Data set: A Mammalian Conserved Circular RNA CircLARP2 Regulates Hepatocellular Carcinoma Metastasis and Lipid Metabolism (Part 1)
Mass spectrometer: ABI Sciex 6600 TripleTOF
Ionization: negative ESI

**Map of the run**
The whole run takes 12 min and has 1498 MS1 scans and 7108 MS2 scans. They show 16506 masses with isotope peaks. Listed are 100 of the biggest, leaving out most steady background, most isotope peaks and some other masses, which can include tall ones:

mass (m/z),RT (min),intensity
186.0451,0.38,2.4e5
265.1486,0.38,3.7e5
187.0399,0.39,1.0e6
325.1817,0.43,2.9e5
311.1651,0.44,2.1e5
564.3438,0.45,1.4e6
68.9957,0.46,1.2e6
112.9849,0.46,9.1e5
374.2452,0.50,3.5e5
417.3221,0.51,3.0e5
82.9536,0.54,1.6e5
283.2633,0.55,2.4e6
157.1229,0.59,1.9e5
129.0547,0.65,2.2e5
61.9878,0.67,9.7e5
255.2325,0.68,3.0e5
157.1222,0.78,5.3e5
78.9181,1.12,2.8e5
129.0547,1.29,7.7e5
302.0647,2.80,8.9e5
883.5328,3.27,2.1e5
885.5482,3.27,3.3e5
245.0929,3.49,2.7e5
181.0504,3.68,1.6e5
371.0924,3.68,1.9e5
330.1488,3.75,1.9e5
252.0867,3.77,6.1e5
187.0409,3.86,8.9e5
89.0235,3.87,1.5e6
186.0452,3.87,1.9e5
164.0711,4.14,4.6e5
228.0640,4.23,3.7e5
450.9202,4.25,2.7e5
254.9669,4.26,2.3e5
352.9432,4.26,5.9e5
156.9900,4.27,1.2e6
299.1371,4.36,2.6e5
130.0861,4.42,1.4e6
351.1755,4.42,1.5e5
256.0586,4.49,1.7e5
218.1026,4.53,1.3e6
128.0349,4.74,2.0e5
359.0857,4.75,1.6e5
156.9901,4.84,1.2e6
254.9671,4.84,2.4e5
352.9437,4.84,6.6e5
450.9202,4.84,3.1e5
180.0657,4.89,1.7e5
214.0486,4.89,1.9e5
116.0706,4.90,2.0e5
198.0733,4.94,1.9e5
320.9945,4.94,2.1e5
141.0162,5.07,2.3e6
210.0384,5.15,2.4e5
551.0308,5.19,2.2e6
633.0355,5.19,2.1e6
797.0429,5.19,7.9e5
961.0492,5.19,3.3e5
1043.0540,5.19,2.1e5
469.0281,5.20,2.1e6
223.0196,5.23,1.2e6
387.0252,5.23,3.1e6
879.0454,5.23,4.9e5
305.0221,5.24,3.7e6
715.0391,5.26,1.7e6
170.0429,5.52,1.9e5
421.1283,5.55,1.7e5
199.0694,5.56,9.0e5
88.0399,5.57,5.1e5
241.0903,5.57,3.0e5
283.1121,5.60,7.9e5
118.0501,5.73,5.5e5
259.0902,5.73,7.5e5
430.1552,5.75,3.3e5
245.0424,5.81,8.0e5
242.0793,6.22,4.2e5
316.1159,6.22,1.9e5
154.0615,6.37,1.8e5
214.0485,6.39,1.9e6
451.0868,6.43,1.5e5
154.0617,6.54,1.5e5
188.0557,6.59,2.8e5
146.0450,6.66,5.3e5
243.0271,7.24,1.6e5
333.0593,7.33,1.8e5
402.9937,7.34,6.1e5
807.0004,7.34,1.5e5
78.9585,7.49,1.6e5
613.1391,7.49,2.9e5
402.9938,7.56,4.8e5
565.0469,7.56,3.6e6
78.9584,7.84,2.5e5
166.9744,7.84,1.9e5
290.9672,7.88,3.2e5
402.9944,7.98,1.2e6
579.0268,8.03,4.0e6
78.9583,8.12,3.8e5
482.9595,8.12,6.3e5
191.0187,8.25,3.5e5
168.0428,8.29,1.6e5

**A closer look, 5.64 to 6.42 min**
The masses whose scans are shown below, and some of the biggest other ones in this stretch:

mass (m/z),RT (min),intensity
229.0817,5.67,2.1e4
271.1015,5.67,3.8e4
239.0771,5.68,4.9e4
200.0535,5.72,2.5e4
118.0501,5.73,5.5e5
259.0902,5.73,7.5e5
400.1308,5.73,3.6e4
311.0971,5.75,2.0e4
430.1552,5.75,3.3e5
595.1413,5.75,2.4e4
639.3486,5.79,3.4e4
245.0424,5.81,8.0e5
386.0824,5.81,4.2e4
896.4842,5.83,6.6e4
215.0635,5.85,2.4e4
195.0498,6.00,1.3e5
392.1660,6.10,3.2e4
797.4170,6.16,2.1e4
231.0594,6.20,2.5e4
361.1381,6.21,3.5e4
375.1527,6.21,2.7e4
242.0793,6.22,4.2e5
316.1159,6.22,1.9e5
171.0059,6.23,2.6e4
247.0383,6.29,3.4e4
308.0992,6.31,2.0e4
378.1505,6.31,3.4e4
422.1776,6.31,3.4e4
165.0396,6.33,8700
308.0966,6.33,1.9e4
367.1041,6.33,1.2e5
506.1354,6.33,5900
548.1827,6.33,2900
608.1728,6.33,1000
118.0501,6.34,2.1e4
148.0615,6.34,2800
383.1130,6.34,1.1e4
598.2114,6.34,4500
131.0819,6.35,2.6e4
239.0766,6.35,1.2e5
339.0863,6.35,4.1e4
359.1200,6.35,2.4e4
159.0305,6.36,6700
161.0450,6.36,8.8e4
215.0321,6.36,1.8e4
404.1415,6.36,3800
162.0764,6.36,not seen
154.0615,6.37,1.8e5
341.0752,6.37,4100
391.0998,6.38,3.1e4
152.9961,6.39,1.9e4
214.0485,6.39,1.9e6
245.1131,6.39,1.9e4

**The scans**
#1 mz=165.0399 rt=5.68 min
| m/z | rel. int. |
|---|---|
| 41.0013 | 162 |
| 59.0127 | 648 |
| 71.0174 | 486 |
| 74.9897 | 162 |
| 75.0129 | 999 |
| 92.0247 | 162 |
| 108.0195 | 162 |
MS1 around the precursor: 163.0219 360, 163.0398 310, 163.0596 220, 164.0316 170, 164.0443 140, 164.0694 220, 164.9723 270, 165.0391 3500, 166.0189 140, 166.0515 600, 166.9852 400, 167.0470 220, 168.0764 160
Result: Ion formula C5H9O6-; adduct and structure open. This scan alone may not settle the call. Some main peaks are unassigned, so the spectrum may be mixed.

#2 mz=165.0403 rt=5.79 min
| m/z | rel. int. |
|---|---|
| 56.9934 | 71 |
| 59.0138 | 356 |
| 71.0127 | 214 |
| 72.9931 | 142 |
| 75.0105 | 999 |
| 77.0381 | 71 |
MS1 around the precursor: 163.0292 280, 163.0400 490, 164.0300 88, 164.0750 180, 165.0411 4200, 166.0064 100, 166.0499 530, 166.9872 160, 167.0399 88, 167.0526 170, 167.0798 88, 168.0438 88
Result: Ion formula C5H9O6-; adduct and structure open. This scan alone may not settle the call. Some main peaks are unassigned, so the spectrum may be mixed.

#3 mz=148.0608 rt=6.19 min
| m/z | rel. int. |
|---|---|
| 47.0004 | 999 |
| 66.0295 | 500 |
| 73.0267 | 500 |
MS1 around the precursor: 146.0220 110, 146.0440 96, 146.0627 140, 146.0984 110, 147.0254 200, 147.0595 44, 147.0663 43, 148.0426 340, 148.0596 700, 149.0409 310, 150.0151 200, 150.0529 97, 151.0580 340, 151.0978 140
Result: Tentative composition C5H10NO4-. This scan alone may not settle the call.

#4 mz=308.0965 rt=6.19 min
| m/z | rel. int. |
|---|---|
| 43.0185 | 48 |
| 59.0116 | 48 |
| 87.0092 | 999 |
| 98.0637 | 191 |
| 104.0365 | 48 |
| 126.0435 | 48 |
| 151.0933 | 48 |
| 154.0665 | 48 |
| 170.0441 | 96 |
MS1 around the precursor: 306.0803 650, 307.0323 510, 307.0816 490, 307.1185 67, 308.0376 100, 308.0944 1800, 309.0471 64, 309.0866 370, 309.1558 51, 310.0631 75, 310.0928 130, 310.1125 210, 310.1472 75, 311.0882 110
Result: Putatively N-acetylneuraminate (C11H19NO9, [M-H]-): N(=C(C)O)C1C(O)CC(O)(C(=O)O)OC1C(O)C(O)CO Alternative with the same formula: Aceneuramic acid (CC(=O)NC(C(O)CC(=O)C(=O)O)C(O)C(O)C(O)CO). Class: Organic oxygen compounds / Organooxygen compounds.
Fragment ions:
  m/z 87.0092 C3H3O3-
  m/z 43.0185 C2H3O-

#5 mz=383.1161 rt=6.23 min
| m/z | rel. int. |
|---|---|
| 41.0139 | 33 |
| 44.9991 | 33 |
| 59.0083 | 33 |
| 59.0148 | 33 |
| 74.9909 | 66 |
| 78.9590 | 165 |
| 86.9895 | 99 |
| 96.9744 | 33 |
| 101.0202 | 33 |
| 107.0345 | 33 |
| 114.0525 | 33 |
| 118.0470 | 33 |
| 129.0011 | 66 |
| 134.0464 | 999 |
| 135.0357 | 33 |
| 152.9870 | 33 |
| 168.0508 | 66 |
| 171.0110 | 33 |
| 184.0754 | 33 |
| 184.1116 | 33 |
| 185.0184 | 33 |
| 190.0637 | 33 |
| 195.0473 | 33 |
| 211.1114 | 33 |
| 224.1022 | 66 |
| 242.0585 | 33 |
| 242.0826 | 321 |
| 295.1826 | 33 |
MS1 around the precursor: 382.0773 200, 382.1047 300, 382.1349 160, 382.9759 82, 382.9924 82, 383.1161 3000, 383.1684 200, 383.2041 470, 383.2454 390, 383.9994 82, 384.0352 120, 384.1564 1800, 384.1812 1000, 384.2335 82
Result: Tentatively S-adenosylhomocysteine, Nc1ncnc2c1ncn2C1OC(CSCCC(N)C(=O)O)C(O)C1O (C14H20N6O5S, [M-H]-). Class: 5'-deoxyribonucleosides.
Chance of each structure for C14H20N6O5S [M-H]-:
  0.58 S-adenosylhomocysteine, Nc1ncnc2c1ncn2C1OC(CSCCC(N)C(=O)O)C(O)C1O
  0.05 Nc1ncnc2c1ncn2C1OC(C(S)CCC(N)C(=O)O)C(O)C1O
  0.37 other
Fragment ions:
  m/z 129.0011 C5H5O2S-
  m/z 74.9909 C2H3OS-

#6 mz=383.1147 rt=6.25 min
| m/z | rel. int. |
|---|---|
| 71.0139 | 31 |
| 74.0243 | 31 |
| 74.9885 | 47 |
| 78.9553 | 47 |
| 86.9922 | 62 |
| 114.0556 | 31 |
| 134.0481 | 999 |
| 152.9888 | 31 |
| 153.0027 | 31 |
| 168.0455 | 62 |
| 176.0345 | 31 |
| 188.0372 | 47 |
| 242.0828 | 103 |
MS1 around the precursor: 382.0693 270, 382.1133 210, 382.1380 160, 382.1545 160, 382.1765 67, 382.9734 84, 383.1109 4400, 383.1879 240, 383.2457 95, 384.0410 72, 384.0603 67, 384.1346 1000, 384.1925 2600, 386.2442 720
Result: [M-H]- of C14H20N6O5S. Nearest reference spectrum S-adenosylhomocysteine, O1C(CSCCC(N)C(=O)O)C(O)C(O)C1n1cnc2c(N)ncnc21; the fit is partial, so an isomer is as likely. (Nucleosides, nucleotides, and analogues / 5-deoxyribonucleosides).
Fragment ions:
  m/z 176.0345 C9H6NO3-
  m/z 134.0481 C5H4N5-
  m/z 86.9922 C3H3OS-
  m/z 71.0139 C3H3O2-

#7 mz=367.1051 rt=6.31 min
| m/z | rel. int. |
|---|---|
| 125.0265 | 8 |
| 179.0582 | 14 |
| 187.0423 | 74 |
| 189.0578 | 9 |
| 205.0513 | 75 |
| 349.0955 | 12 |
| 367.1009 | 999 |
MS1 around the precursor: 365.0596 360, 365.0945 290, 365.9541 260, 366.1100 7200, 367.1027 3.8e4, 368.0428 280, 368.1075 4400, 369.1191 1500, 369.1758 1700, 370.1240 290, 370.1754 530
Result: Ion formula C17H19O9-; adduct and structure open. This scan alone may not settle the call.

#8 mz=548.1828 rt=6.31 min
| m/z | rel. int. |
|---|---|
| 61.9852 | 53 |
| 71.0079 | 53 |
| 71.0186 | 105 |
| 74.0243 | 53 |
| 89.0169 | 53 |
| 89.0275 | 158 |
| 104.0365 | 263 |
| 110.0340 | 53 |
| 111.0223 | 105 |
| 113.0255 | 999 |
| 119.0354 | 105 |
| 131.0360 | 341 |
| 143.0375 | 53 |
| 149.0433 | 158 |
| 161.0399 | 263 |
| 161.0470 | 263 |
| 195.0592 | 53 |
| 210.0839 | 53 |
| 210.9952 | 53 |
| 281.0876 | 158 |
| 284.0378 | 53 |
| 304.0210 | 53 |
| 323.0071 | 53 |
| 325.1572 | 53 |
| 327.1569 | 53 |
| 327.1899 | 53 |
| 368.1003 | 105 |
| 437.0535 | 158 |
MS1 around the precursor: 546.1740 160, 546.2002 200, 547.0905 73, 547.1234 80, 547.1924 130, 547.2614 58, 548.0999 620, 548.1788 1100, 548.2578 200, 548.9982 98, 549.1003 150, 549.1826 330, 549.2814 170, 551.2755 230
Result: Low-mass fragments fit 113.0255 C5H5O3-, 74.0243 C2H4NO2-. Commonly read as 113.0255 (hexuronic acid or hexose fragment), though other structures fit.

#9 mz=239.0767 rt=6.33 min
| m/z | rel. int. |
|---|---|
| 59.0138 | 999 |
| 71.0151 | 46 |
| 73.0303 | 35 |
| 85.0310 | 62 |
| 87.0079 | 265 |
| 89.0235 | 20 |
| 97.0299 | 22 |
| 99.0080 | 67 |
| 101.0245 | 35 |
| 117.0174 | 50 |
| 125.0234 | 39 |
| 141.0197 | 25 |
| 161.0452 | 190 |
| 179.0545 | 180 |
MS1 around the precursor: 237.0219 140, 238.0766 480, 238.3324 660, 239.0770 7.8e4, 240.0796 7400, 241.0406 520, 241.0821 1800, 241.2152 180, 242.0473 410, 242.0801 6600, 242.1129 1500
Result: [M+CH3COO]- of C6H12O6; probably myo-Inositol, OC1C(O)C(O)C(O)C(O)C1O or a near isomer. Class: Organooxygen compounds.
Fragment ions:
  m/z 179.0545 C6H11O6- loss of C2H4O2
  m/z 161.0452 C6H9O5- loss of C2H6O3
  m/z 99.0080 C4H3O3-
  m/z 87.0079 C3H3O3-
  m/z 71.0151 C3H3O2-
  m/z 59.0138 C2H3O2-

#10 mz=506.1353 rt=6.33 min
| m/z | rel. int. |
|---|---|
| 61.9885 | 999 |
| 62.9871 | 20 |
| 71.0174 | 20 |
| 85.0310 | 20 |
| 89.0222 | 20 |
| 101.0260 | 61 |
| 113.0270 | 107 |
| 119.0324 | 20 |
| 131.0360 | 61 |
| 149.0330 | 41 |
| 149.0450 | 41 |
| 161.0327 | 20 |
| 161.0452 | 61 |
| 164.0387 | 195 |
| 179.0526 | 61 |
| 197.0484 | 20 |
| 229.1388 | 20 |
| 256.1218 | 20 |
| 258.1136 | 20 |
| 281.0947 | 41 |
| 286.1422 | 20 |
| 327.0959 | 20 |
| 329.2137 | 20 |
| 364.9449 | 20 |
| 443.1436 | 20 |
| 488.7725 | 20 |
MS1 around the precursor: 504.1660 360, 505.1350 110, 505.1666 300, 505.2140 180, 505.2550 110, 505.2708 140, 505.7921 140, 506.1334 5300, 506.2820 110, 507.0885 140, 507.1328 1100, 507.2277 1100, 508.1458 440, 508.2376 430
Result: Unknown.

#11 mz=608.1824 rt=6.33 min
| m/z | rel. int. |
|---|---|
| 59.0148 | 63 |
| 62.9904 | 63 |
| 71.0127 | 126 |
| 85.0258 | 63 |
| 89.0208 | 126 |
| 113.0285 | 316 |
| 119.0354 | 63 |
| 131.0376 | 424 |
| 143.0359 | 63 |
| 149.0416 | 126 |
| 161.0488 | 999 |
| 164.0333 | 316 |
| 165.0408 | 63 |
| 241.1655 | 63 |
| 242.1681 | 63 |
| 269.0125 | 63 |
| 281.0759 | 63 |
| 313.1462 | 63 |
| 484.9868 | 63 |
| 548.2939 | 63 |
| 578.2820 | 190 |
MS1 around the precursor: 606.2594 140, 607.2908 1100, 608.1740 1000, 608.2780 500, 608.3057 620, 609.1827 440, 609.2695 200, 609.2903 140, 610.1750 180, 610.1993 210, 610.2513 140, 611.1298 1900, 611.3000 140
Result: Low-mass fragments fit 71.0127 C3H3O2-, 59.0148 C2H3O2-. Ranked ion formulas (unconfirmed): C32H29F3N3O4S- 0.31.

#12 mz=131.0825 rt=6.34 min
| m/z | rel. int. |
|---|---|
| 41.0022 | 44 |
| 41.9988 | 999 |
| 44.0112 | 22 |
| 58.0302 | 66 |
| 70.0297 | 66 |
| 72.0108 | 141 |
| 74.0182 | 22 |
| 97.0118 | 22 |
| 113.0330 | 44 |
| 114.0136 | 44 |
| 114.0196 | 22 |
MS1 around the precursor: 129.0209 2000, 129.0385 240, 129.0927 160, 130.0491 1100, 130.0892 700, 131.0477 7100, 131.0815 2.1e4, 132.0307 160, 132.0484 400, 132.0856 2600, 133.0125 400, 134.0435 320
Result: Ion C5H11N2O2-, likely [M-H]- of C5H12N2O2; structure open.
Chance of each structure for C5H12N2O2 [M-H]-:
  0.25 Ornithine, NCCCC(N)C(=O)O
  0.75 other
Fragment ions:
  m/z 70.0297 C3H4NO- loss of C2H7NO
  m/z 58.0302 C2H4NO- loss of C3H7NO
  m/z 41.9988 CNO- loss of C4H11NO
  m/z 41.0022 C2HO- loss of C3H10N2O

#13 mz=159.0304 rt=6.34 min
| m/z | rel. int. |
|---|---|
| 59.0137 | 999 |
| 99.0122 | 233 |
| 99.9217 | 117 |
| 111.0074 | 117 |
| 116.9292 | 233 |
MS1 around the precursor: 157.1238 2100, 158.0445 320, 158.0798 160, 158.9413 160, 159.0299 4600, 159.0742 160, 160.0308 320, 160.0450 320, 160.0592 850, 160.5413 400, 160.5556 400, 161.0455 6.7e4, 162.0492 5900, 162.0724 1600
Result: Ion formula C6H7O5-; adduct and structure open.
Fragment ions:
  m/z 111.0074 C5H3O3- loss of CH4O2
  m/z 59.0137 C2H3O2-

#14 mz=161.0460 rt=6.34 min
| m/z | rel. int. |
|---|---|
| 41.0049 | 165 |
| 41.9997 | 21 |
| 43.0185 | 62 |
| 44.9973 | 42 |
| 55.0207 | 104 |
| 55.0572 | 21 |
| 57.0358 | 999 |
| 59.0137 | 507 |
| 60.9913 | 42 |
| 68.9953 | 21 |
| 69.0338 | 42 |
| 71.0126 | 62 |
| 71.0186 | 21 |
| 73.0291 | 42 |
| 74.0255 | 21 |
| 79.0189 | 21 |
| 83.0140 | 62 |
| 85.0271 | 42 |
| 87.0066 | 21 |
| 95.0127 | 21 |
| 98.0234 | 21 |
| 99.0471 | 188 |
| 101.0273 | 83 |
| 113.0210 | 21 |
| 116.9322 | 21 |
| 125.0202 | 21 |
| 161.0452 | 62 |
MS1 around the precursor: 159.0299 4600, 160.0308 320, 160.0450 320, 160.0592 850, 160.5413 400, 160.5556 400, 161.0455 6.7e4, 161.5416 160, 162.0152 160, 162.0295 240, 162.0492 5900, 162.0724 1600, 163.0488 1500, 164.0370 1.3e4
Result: Appears at about the same time as scan 9, which has this ion among its fragments, so it may be a piece formed before the scan. Going by this scan only: Ion formula C6H9O5-; adduct and structure open.
Fragment ions:
  m/z 161.0452 C6H9O5- (precursor)
  m/z 83.0140 C4H3O2- loss of C2H6O3
  m/z 73.0291 C3H5O2- loss of C3H4O3
  m/z 71.0126 C3H3O2- loss of C3H6O3
  m/z 69.0338 C4H5O- loss of C2H4O4
  m/z 59.0137 C2H3O2-
  m/z 57.0358 C3H5O-
  m/z 44.9973 CHO2-
  m/z 43.0185 C2H3O-

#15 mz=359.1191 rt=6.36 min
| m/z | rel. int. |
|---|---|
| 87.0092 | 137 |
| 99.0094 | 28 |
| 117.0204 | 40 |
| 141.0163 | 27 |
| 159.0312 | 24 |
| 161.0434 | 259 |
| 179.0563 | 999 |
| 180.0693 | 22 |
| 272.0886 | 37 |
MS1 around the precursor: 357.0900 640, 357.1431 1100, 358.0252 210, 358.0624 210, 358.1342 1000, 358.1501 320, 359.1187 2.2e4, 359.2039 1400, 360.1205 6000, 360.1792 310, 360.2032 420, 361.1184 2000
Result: Comes out with scan 9, and together they fit one molecule, C6H12O6, as [M+CH3COO]- there and [2M-H]- here. The ion is then C12H23O12-.
Fragment ions:
  m/z 179.0563 C6H11O6-
  m/z 117.0204 C4H5O4-
  m/z 87.0092 C3H3O3-

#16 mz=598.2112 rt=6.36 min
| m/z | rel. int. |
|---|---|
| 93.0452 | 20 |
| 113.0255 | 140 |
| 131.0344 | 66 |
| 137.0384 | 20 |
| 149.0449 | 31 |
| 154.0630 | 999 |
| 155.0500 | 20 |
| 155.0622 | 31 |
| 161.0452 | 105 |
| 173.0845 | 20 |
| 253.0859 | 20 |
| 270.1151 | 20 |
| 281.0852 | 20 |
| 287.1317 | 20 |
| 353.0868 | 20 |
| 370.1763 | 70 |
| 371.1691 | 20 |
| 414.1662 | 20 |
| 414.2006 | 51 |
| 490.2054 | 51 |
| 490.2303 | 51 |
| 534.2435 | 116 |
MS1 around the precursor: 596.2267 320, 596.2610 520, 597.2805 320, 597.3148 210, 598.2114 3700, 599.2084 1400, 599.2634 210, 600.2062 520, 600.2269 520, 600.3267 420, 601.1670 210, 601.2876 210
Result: Low-mass fragments fit 113.0255 C5H5O3-. Ranked ion formulas (unconfirmed): C20H41NO17P- 0.12.

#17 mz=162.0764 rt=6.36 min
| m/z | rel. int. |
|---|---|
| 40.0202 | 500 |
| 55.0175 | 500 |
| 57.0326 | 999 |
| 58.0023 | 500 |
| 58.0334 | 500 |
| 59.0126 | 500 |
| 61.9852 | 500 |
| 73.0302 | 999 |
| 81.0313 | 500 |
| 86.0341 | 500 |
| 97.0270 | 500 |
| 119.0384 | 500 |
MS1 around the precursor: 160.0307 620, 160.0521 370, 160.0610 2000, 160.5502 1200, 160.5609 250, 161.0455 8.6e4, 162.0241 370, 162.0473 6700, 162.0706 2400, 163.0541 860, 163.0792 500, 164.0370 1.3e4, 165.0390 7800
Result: Ion formula C6H12NO4-; adduct and structure open. This scan alone may not settle the call. Some main peaks are unassigned, so the spectrum may be mixed.

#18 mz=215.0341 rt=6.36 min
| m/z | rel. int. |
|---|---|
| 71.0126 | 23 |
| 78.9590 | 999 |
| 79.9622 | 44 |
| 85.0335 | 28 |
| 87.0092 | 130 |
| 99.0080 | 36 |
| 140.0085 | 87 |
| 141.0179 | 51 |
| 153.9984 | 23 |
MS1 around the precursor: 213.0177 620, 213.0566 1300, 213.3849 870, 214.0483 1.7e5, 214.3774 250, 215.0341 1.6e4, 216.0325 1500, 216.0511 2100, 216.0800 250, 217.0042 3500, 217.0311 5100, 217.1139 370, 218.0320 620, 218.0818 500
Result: Appears at about the same time as scan 9, and together they fit one molecule, C6H12O6, as [M+CH3COO]- there and [M+Cl]- here. Without that clue: Ion C5H12O7P-, likely [M-H]- of C5H13O7P; structure open.
Fragment ions:
  m/z 87.0092 C3H3O3-
  m/z 78.9590 O3P-

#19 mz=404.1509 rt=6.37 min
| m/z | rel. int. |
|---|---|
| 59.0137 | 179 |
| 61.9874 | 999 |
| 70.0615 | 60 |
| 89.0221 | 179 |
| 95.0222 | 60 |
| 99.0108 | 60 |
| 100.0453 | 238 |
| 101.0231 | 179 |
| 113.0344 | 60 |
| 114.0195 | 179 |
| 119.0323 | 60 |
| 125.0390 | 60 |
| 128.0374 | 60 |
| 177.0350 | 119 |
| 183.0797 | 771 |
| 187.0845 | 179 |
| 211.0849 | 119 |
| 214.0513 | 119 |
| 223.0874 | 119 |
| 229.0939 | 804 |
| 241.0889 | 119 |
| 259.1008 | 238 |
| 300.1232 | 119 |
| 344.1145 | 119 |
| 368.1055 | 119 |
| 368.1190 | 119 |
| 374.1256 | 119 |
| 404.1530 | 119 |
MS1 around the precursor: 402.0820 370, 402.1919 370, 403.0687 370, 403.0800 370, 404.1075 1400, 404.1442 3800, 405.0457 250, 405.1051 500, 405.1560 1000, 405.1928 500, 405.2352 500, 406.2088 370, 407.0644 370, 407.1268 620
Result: Low-mass fragments fit 114.0195 C4H4NO3-, 113.0344 C4H5N2O2-, 59.0137 C2H3O2-.

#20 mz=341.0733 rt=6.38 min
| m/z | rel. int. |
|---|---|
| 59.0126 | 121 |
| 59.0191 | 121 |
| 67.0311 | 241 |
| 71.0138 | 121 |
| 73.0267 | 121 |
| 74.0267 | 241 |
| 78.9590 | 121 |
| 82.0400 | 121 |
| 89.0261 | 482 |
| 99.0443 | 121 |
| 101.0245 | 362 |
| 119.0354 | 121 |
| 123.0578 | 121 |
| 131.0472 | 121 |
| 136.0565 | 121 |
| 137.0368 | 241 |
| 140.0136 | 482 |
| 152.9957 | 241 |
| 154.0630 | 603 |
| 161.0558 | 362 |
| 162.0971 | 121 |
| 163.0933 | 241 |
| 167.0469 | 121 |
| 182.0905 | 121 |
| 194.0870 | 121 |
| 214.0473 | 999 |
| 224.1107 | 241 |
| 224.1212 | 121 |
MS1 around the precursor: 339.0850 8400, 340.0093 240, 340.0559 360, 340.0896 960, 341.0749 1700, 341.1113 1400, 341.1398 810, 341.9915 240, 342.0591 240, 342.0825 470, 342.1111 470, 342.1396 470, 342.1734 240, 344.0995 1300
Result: Low-mass fragments fit 101.0245 C4H5O3-, 82.0400 C3H4N3-, 71.0138 C3H3O2-, 67.0311 C3H3N2-, 59.0126 C2H3O2-. The spectrum may be mixed.

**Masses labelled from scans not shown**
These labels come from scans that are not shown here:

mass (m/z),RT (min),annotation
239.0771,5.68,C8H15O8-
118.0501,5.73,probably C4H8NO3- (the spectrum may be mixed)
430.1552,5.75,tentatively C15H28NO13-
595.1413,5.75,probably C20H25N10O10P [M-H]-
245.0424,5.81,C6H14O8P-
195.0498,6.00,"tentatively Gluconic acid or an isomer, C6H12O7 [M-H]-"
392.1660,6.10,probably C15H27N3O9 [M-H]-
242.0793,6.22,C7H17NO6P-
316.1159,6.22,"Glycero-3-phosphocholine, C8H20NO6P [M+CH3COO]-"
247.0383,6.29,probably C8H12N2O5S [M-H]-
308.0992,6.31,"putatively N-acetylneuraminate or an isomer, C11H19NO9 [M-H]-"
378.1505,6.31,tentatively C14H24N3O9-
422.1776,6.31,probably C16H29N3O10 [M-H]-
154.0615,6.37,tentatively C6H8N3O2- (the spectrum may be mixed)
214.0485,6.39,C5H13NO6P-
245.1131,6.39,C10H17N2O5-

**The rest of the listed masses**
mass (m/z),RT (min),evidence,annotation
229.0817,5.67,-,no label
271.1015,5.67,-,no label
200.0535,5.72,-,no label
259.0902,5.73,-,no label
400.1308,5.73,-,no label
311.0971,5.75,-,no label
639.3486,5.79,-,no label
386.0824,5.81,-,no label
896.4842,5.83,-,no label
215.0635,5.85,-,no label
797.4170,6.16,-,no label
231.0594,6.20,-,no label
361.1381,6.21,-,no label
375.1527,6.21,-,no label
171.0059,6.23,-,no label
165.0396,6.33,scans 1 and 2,probably C5H9O6- (the spectrum may be mixed)
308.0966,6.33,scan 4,"putatively N-acetylneuraminate or an isomer, C11H19NO9 [M-H]-"
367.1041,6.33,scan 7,probably C17H19O9-
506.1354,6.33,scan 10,no label
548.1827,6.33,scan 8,no label
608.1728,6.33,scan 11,no label
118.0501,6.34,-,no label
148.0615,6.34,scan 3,tentatively C5H10NO4-
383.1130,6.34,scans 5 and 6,"tentatively S-adenosylhomocysteine, C14H20N6O5S [M-H]-"
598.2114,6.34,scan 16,no label
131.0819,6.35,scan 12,probably C5H12N2O2 [M-H]-
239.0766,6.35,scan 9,"likely myo-Inositol or an isomer, C6H12O6 [M+CH3COO]-"
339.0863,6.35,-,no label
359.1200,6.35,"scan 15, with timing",probably [2M-H]- of the molecule that gives 239.0766 (likely myo-Inositol or an isomer)
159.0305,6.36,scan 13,C6H7O5-
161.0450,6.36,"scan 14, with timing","C6H9O5-, probably an in-source fragment of the molecule that gives 239.0766 (likely myo-Inositol or an isomer)"
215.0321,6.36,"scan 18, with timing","probably C5H13O7P [M-H]-, though it may just be [M+Cl]- of the molecule that gives 239.0766 (likely myo-Inositol or an isomer)"
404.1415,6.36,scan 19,no label
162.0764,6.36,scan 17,"probably C6H12NO4- (the spectrum may be mixed) (not in the survey scan, so doubtful)"
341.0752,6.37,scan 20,no label
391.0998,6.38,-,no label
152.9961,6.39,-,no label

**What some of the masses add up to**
- At 6.35 min, 3 masses probably come from one molecule, likely myo-Inositol or an isomer (C6H12O6): 239.0766 [M+CH3COO]-, 359.1200 [2M-H]- and 161.0450 fragment.